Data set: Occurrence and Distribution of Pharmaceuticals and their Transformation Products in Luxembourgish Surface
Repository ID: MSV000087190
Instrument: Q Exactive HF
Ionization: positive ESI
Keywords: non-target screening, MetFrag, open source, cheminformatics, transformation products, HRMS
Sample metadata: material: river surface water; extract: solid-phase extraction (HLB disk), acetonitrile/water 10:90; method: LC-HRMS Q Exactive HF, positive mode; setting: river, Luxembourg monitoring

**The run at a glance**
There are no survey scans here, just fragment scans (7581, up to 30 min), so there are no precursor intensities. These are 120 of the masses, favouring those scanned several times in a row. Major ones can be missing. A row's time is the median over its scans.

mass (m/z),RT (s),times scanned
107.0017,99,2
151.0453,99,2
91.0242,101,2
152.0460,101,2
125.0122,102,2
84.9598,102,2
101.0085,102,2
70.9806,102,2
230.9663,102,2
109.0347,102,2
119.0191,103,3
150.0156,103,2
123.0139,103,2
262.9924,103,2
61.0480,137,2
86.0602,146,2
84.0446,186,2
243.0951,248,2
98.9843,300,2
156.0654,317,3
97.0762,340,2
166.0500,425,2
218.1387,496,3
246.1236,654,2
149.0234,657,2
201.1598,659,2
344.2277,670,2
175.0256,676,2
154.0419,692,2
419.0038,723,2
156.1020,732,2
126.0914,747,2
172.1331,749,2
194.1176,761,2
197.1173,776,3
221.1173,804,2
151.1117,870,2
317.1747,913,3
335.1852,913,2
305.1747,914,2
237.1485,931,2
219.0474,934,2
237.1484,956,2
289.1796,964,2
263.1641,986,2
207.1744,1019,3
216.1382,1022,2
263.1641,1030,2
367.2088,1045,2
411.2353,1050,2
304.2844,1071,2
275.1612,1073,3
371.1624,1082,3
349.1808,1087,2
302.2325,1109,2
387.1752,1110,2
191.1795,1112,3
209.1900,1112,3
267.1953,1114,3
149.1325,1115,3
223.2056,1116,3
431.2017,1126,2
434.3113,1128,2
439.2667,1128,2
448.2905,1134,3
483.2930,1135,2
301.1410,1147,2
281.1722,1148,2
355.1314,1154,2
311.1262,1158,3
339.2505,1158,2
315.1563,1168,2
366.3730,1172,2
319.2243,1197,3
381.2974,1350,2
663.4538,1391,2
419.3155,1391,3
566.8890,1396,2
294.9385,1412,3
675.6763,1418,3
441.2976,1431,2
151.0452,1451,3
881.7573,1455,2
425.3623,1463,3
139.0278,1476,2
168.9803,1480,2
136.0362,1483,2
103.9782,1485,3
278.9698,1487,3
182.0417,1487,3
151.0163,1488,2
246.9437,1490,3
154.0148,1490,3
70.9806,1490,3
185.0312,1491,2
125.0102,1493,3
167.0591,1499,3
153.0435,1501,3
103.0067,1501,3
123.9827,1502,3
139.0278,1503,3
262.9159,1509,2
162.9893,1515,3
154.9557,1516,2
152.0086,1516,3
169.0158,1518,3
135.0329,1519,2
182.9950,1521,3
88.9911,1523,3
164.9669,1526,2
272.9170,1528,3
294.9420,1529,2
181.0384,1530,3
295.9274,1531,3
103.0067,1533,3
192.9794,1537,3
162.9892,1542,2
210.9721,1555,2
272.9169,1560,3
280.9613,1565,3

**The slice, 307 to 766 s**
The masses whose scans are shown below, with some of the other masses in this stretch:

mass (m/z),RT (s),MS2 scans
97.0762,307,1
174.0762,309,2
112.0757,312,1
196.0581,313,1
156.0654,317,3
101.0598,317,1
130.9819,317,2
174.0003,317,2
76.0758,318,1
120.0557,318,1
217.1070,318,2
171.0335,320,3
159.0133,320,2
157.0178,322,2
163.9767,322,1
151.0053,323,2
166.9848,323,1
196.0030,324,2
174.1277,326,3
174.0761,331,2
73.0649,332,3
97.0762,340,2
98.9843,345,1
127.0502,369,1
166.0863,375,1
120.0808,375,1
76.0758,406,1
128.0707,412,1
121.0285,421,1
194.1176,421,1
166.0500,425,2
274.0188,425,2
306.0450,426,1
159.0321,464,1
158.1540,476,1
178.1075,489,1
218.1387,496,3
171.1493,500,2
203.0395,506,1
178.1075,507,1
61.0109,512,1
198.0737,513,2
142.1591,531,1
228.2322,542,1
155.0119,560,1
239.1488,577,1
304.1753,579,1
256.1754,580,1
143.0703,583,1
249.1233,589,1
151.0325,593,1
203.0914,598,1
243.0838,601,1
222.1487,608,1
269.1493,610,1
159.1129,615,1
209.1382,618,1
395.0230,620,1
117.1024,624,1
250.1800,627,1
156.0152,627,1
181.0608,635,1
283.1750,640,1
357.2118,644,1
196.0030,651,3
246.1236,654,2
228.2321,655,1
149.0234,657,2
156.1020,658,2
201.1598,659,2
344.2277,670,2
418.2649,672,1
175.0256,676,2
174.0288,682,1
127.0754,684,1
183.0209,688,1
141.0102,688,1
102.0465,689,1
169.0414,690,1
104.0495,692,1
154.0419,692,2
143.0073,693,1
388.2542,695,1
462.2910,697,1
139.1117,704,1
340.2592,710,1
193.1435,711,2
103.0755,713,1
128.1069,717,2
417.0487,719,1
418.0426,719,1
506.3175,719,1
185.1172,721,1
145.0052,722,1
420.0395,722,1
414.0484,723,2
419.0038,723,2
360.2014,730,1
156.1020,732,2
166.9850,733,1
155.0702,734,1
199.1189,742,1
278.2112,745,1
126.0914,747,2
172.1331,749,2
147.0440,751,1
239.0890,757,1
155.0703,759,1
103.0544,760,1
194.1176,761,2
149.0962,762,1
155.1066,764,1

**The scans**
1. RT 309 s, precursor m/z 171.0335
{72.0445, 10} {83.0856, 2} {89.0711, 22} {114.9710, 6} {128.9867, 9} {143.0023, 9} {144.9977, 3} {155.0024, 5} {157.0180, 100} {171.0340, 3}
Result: Likely calcium adduct ion: CaC7H10NNa+. Estimated probability 0.72.

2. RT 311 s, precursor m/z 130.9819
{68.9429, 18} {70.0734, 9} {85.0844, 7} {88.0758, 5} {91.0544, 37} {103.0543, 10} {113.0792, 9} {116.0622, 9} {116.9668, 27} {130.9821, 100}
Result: Unknown.

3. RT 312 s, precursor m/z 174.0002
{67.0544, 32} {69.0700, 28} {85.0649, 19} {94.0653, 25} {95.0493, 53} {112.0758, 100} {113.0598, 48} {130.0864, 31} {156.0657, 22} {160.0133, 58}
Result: Unknown.

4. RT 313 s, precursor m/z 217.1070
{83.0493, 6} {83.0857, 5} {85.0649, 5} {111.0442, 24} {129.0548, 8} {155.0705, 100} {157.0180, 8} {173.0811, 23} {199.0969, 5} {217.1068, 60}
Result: Ion C10H17O5+, likely [M+H]+ of C10H16O5; structure open. Estimated probability 0.81.
Peak assignments:
217.1068: precursor
199.0969: C10H15O4+ (loss of H2O)
173.0811: C8H13O4+ (loss of C2H4O)
155.0705: C8H11O3+ (loss of C2H6O2)
129.0548: C6H9O3+ (loss of C4H8O2)
111.0442: C6H7O2+
85.0649: C5H9O+
83.0857: C6H11+
83.0493: C5H7O+
Ranked candidates:
0.21 Lactone G (AA-DEG), O=C1CCCCC(=O)OCCOCCO1 as [M+H]+
0.06 bis(2-hydroxyethyl) hexanedioate, O=C(CCCCC(=O)OCCO)OCCO as [M+H-H2O]+
0.73 something else

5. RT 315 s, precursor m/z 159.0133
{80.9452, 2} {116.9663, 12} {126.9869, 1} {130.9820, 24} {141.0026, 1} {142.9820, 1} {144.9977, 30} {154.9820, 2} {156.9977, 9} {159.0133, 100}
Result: Likely inorganic or metal-containing ion. This scan alone may not settle the call. Estimated probability 0.78.

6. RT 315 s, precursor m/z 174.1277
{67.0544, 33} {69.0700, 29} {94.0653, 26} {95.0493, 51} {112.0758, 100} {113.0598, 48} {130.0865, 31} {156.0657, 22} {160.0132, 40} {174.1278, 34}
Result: Ion formula probably C12H16N+. This ion alone may not settle the call. Much of the strong signal is not assigned to this ion.

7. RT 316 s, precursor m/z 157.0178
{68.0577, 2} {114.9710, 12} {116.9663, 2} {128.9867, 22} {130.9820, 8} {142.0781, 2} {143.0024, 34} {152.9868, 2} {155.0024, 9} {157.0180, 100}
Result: Neutral losses: C2H4 to 128.9867, C3H6 to 114.9710.

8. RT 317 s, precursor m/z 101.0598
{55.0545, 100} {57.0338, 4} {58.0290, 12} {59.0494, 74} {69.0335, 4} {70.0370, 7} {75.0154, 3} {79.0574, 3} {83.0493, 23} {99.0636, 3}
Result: Ion C5H9O2+, likely [M+H]+ of C5H8O2; structure open. Estimated probability 1.00.
Peak assignments:
83.0493: C5H7O+ (loss of H2O)
59.0494: C3H7O+ (loss of C2H2O)
55.0545: C4H7+ (loss of CH2O2)
Ranked candidates for C5H8O2 [M+H]+:
0.13 5-valerolactone, O=C1CCCCO1
0.07 Gamma-Valerolactone, CC1CCC(=O)O1
0.05 Glutaraldehyde, O=CCCCC=O
0.04 Acetylacetone, CC(=O)CC(C)=O
0.71 something else

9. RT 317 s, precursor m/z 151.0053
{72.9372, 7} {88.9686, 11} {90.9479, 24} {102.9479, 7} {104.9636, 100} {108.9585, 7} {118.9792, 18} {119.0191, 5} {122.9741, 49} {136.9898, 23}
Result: Likely inorganic or metal-containing ion. Estimated probability 0.80.

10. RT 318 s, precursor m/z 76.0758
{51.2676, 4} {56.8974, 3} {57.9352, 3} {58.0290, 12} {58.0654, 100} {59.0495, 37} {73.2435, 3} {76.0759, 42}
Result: Ion C3H10NO+, likely [M+H]+ of C3H9NO; structure open. Estimated probability 0.98. Class: Organonitrogen compounds.
Peak assignments:
76.0759: precursor
59.0495: C3H7O+ (loss of NH3)
58.0654: C3H8N+ (loss of H2O)
Ranked candidates for C3H9NO [M+H]+:
0.34 Alaninol, CC(N)CO
0.06 3-Amino-1-propanol, NCCCO
0.04 1-Amino-2-propanol, CC(O)CN
0.56 something else

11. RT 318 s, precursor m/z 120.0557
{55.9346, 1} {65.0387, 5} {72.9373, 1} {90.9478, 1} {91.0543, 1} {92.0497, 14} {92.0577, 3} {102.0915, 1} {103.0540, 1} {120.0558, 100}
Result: [M+H]+ of C6H5N3; best candidate, uncertain: Benzotriazole, c1ccc2n[nH]nc2c1.

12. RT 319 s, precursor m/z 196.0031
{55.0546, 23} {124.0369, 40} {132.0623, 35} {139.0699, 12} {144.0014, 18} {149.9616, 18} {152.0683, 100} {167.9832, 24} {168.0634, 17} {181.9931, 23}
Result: Likely iron adduct ion: FeC4H12O5+. This scan alone may not settle the call. Estimated probability 0.95.

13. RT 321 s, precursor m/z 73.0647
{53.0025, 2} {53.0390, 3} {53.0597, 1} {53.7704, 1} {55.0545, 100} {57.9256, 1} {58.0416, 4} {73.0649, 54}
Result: Ion C4H9O+, likely [M+H]+ of C4H8O; structure open. Estimated probability 0.95. Class: Organooxygen compounds.
Peak assignments:
73.0649: precursor
55.0545: C4H7+ (loss of H2O)
Ranked candidates for C4H8O [M+H]+:
0.47 Butanone, CCC(C)=O
0.11 2-methylpropanal, CC(C)C=O
0.42 something else

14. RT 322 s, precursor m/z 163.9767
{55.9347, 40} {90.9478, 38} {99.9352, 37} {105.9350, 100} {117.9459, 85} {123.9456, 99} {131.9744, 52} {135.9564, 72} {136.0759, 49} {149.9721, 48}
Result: Likely inorganic or metal-containing ion. Estimated probability 0.80.

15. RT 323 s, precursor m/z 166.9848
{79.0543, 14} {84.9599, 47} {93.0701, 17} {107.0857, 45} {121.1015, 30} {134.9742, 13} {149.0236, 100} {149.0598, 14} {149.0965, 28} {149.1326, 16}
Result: Unknown.

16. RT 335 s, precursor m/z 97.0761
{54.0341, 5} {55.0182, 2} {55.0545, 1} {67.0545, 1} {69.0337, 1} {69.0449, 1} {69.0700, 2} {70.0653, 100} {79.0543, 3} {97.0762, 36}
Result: Ion C5H9N2+, likely [M+H]+ of C5H8N2; structure open. Estimated probability 0.92.
Peak assignments:
97.0762: precursor
70.0653: C4H8N+ (loss of HCN)
54.0341: C3H4N+ (loss of C2H5N)
Ranked candidates for C5H8N2 [M+H]+:
0.30 pyrrolidine-2-carbonitrile, N#CC1CCCN1
0.70 something else

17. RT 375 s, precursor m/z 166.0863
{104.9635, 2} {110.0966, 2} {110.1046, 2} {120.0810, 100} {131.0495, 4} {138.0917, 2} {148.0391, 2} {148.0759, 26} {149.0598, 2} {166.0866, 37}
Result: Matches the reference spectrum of Phenylalanine. Formula C9H11NO2, ion [M+H]+, structure NC(Cc1ccccc1)C(=O)O. The spectrum does not separate it from Atrolactamide (CC(O)(C(N)=O)c1ccccc1).
Peak assignments:
166.0866: precursor
149.0598: C9H9O2+ (loss of NH3)
131.0495: C9H7O+ (loss of H2O + NH3)
120.0810: C8H10N+ (loss of CH2O2)

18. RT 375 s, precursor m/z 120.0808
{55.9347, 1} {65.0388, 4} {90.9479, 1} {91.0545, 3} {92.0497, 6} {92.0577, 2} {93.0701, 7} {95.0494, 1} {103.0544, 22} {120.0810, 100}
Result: Composition C8H10N+; not identified further. Estimated probability 1.00. Class: Organonitrogen compounds. Possibly formed in the source.
Peak assignments:
120.0810: precursor
103.0544: C8H7+ (loss of NH3)
93.0701: C7H9+ (loss of HCN)
92.0497: C6H6N+ (loss of C2H4)
91.0545: C7H7+ (loss of CH3N)
65.0388: C5H5+ (loss of C3H5N)

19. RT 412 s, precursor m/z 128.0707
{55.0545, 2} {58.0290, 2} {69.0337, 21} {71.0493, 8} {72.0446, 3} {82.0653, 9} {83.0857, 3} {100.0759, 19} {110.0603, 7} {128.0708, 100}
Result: Ion C6H10NO2+, likely [M+H]+ of C6H9NO2; structure open. Estimated probability 0.86.
Peak assignments:
128.0708: precursor
110.0603: C6H8NO+ (loss of H2O)
100.0759: C5H10NO+ (loss of CO)
82.0653: C5H8N+ (loss of CH2O2)
72.0446: C3H6NO+ (loss of C3H4O)
71.0493: C4H7O+ (loss of C2H3NO)
69.0337: C4H5O+ (loss of C2H5NO)
58.0290: C2H4NO+ (loss of C4H6O)
55.0545: C4H7+ (loss of C2H3NO2)

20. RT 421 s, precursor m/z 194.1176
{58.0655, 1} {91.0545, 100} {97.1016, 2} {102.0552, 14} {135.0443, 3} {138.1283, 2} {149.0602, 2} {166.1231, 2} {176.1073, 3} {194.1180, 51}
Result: Composition C11H16NO2+; not identified further. Estimated probability 0.99.
Peak assignments:
194.1180: precursor
102.0552: C4H8NO2+ (loss of C7H8)
91.0545: C7H7+

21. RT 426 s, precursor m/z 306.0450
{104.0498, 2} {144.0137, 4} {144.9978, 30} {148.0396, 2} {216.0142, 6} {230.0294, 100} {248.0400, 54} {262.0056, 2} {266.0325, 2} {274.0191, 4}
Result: Candidate ion formulas, none certain: C10H12NO10+ 0.61. If right, neutral C10H11NO10, [M+H]+. Assuming C10H12NO10+: fragments: 274.0191 C9H8NO9+, 248.0400 C8H10NO8+, 230.0294 C8H8NO7+, 216.0142 C7H6NO7+.

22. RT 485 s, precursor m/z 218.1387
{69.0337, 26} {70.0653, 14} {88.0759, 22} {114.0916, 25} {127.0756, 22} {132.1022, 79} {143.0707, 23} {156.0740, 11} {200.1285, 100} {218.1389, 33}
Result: Composition C10H20NO4+; not identified further. Estimated probability 1.00.
Peak assignments:
218.1389: precursor
200.1285: C10H18NO3+ (loss of H2O)
143.0707: C7H11O3+ (loss of C3H9NO)
132.1022: C6H14NO2+ (loss of C4H6O2)
127.0756: C7H11O2+ (loss of C3H9NO2)
114.0916: C6H12NO+
88.0759: C4H10NO+
70.0653: C4H8N+
69.0337: C4H5O+

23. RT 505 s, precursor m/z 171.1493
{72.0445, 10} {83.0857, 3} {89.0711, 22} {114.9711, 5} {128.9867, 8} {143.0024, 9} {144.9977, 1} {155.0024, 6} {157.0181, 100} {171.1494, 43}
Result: Ion formula probably C9H19N2O+. Much of the strong signal is not assigned to this ion.

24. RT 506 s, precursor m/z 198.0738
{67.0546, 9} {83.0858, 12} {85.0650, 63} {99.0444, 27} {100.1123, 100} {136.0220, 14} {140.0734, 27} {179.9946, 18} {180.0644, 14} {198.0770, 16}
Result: Ion formula probably C9H12NO4+.

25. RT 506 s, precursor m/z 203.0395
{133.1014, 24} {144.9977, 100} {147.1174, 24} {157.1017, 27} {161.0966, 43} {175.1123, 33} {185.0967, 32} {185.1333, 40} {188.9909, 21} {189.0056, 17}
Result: Unknown.

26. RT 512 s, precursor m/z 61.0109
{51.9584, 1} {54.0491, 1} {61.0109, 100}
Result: Ion formula probably C2H5S+. This ion alone may not settle the call.

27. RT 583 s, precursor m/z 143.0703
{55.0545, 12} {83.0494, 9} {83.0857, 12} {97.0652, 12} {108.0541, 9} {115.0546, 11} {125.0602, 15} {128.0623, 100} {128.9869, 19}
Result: Composition C7H11O3+; not identified further.

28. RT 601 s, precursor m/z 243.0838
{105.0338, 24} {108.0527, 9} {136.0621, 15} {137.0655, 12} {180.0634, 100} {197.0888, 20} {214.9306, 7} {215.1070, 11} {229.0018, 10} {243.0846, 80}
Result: Ion formula probably C9H16NaO6+. This ion alone may not settle the call. Estimated probability 0.76.
Peak assignments:
243.0846: precursor
105.0338: C7H5O+

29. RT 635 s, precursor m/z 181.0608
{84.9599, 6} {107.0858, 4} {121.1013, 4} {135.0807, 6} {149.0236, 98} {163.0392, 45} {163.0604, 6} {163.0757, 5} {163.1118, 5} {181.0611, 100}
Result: Ion C8H9N2O3+, likely [M+H]+ of C8H8N2O3; structure open.

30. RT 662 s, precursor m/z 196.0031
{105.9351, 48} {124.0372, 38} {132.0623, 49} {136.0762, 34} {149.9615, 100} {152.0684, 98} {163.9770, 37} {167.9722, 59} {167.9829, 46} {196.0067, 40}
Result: Likely iron adduct ion: FeC4H12O5+. Estimated probability 0.97.

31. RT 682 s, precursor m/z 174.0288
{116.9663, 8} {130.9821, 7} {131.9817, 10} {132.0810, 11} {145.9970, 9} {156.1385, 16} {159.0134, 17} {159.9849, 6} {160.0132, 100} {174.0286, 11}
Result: Unknown.

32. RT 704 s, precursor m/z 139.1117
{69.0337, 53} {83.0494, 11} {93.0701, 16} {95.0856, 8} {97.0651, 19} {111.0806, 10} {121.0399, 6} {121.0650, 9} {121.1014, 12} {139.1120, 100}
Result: Tentative: Isophorone (C9H14O, [M+H]+), CC1=CC(=O)CC(C)(C)C1, or a close isomer.
Peak assignments:
139.1120: precursor
121.1014: C9H13+ (loss of H2O)
111.0806: C7H11O+ (loss of C2H4)
97.0651: C6H9O+ (loss of C3H6)
95.0856: C7H11+ (loss of C2H4O)
93.0701: C7H9+ (loss of C2H6O)
83.0494: C5H7O+ (loss of C4H8)
69.0337: C4H5O+ (loss of C5H10)

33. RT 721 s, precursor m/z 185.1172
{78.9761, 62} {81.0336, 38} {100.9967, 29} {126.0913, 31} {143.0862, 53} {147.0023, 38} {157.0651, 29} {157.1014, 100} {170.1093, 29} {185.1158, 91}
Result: Ion formula probably C10H17O3+.

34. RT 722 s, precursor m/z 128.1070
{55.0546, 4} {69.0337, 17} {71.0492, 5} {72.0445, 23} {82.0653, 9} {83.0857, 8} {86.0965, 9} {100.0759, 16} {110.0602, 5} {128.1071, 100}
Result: Ion C7H14NO+, likely [M+H]+ of C7H13NO; structure open. Estimated probability 0.81.
Peak assignments:
128.1071: precursor
100.0759: C5H10NO+ (loss of C2H4)
86.0965: C5H12N+ (loss of C2H2O)
83.0857: C6H11+ (loss of CH3NO)
82.0653: C5H8N+ (loss of C2H6O)
72.0445: C3H6NO+ (loss of C4H8)
71.0492: C4H7O+ (loss of C3H7N)
69.0337: C4H5O+ (loss of C3H9N)
55.0546: C4H7+ (loss of C3H7NO)

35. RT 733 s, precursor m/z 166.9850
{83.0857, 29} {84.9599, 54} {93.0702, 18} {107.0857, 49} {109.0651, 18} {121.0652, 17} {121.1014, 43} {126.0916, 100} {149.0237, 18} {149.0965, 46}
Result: No annotation.

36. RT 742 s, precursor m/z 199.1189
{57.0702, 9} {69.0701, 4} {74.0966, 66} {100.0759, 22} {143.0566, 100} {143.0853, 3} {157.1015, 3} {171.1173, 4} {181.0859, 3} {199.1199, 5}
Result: Ion C8H15N4O2+, likely [M+H]+ of C8H14N4O2; structure open. Estimated probability 0.93.
Peak assignments:
199.1199: precursor
143.0566: C4H7N4O2+ (loss of C4H8)
100.0759: C5H10NO+ (loss of C3H5N3O)
74.0966: C4H12N+
69.0701: C5H9+
57.0702: C4H9+
Ranked candidates for C8H14N4O2 [M+H]+:
0.10 Terbuthylazine-TP CSCD648241 (LM6), Cn1c(=O)nc(NC(C)(C)C)[nH]c1=O
0.90 something else

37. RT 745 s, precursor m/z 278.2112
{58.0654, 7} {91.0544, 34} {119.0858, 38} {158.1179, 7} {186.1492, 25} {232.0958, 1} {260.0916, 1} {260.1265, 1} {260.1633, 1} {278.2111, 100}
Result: Composition C17H28NO2+; not identified further. Estimated probability 0.99.
Peak assignments:
278.2111: precursor
186.1492: C10H20NO2+ (loss of C7H8)
158.1179: C8H16NO2+
119.0858: C9H11+
91.0544: C7H7+
58.0654: C3H8N+
Ranked candidates for C17H28NO2 [M]+:
0.17 C[N+](C)(CCCCCCCC(=O)O)Cc1ccccc1 (in silico)
0.83 something else

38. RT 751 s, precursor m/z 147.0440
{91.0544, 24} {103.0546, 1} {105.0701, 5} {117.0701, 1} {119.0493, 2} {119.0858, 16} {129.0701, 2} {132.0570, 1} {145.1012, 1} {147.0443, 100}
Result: Composition C9H7O2+; not identified further. Estimated probability 1.00.
Peak assignments:
147.0443: precursor
119.0493: C8H7O+ (loss of CO)
91.0544: C7H7+ (loss of C2O2)

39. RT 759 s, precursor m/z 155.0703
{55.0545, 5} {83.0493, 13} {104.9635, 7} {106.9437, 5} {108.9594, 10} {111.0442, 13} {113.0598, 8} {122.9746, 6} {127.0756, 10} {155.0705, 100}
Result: Composition C8H11O3+; not identified further. Possibly formed in the source. Estimated probability 0.99.
Peak assignments:
155.0705: precursor
127.0756: C7H11O2+ (loss of CO)
113.0598: C6H9O2+ (loss of C2H2O)
111.0442: C6H7O2+ (loss of C2H4O)
83.0493: C5H7O+ (loss of C3H4O2)
55.0545: C4H7+

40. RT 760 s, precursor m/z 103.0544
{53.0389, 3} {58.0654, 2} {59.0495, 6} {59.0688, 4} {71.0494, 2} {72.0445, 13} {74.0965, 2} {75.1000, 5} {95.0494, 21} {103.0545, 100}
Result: Composition C8H7+; not identified further. This ion alone may not settle the call.

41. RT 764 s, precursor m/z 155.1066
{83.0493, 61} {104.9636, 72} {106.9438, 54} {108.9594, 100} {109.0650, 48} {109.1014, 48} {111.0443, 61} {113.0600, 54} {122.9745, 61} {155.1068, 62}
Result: Ion C9H15O2+, likely [M+H]+ of C9H14O2; structure open. Estimated probability 0.77.
Peak assignments:
155.1068: precursor
113.0600: C6H9O2+ (loss of C3H6)
111.0443: C6H7O2+ (loss of C3H8)
109.1014: C8H13+ (loss of CH2O2)
109.0650: C7H9O+ (loss of C2H6O)
83.0493: C5H7O+ (loss of C4H8O)

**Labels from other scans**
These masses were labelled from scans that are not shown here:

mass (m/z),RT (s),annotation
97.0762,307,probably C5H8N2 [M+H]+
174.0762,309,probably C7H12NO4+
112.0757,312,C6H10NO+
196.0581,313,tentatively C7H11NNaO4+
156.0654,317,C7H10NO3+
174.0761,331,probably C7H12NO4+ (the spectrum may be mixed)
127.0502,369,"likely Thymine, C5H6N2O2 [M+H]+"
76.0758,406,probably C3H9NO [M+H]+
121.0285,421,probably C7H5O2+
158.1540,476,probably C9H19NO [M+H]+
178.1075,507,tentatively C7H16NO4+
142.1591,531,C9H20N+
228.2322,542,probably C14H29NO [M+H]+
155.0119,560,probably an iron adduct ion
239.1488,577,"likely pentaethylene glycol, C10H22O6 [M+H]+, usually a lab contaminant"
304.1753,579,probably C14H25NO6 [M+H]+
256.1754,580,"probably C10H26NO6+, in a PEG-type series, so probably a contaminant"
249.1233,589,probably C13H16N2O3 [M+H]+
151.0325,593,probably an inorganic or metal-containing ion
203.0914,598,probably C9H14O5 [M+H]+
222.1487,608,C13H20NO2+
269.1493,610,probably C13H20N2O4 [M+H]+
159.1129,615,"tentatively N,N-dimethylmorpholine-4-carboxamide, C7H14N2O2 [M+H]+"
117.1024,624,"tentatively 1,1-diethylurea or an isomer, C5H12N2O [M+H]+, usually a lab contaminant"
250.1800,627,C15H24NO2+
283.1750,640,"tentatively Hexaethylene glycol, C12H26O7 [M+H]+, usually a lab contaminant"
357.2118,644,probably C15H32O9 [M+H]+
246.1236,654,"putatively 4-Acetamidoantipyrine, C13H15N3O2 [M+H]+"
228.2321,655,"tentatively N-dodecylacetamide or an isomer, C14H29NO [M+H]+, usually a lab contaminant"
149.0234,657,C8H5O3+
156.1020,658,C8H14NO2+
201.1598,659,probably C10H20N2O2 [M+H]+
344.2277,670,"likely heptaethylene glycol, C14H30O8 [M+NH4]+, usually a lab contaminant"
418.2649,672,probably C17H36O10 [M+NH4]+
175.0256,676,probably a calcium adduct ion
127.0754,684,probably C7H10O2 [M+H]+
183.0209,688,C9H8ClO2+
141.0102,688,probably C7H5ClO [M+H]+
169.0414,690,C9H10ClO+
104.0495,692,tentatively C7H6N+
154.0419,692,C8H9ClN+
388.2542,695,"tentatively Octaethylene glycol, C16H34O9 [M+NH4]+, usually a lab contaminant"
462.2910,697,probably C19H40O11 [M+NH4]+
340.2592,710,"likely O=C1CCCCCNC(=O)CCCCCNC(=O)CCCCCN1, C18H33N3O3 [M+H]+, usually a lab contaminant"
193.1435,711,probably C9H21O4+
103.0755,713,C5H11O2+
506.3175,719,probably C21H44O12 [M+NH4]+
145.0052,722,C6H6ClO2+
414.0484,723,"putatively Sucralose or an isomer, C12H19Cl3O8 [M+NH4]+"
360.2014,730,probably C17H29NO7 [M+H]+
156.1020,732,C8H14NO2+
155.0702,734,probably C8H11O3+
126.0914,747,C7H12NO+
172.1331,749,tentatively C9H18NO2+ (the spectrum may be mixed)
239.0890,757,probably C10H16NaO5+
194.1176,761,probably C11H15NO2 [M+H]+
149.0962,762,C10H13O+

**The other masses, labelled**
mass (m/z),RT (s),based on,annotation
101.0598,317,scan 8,probably C5H8O2 [M+H]+
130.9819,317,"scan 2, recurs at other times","no label (perhaps background, or a peak's tail)"
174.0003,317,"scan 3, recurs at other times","no label (perhaps background, or a peak's tail)"
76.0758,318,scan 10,probably C3H9NO [M+H]+
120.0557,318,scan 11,"tentatively Benzotriazole, C6H5N3 [M+H]+, usually a lab contaminant"
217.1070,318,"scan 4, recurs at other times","probably C10H16O5 [M+H]+ (perhaps background, or a peak's tail)"
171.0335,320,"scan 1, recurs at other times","probably a calcium adduct ion (perhaps background, or a peak's tail)"
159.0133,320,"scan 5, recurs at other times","probably an inorganic or metal-containing ion (perhaps background, or a peak's tail)"
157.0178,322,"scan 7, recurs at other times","no label (perhaps background, or a peak's tail)"
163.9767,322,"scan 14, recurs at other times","probably an inorganic or metal-containing ion (perhaps background, or a peak's tail)"
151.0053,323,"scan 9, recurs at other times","probably an inorganic or metal-containing ion (perhaps background, or a peak's tail)"
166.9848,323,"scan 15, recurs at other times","no label (perhaps background, or a peak's tail)"
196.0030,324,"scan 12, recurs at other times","probably an iron adduct ion (perhaps background, or a peak's tail)"
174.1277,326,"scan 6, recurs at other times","tentatively C12H16N+ (the spectrum may be mixed) (perhaps background, or a peak's tail)"
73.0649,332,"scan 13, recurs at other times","probably C4H8O [M+H]+ (perhaps background, or a peak's tail)"
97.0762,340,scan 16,probably C5H8N2 [M+H]+
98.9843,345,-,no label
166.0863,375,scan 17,"putatively Phenylalanine or an isomer, C9H11NO2 [M+H]+"
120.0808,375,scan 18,C8H10N+
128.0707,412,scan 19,probably C6H9NO2 [M+H]+
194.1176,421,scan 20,C11H16NO2+
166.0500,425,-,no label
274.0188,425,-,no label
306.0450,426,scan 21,no label
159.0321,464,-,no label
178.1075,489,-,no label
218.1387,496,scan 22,C10H20NO4+
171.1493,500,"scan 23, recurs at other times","tentatively C9H19N2O+ (the spectrum may be mixed) (perhaps background, or a peak's tail)"
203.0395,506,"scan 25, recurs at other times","no label (perhaps background, or a peak's tail)"
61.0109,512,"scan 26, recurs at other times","tentatively C2H5S+ (perhaps background, or a peak's tail)"
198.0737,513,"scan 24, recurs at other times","tentatively C9H12NO4+ (perhaps background, or a peak's tail)"
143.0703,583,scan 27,probably C7H11O3+
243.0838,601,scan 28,tentatively C9H16NaO6+
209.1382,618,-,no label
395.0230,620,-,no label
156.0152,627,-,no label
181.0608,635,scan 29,probably C8H8N2O3 [M+H]+
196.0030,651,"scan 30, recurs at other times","probably an iron adduct ion (perhaps background, or a peak's tail)"
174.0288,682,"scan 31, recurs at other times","no label (perhaps background, or a peak's tail)"
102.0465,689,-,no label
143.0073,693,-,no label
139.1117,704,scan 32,"tentatively Isophorone or an isomer, C9H14O [M+H]+"
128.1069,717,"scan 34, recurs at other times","probably C7H13NO [M+H]+ (perhaps background, or a peak's tail)"
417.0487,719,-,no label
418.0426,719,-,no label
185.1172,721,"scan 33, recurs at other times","tentatively C10H17O3+ (perhaps background, or a peak's tail)"
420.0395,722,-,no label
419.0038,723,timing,probably [M+Na]+ of the molecule that gives 414.0484 (putatively Sucralose or an isomer)
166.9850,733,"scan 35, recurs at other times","no label (perhaps background, or a peak's tail)"
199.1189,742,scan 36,probably C8H14N4O2 [M+H]+
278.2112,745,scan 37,C17H28NO2+
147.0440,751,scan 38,C9H7O2+
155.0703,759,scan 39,C8H11O3+
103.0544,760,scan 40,probably C8H7+
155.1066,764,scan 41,probably C9H14O2 [M+H]+

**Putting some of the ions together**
- At 723 s, 2 masses probably come from one molecule, putatively Sucralose or an isomer (C12H19Cl3O8): 414.0484 [M+NH4]+ and 419.0038 [M+Na]+.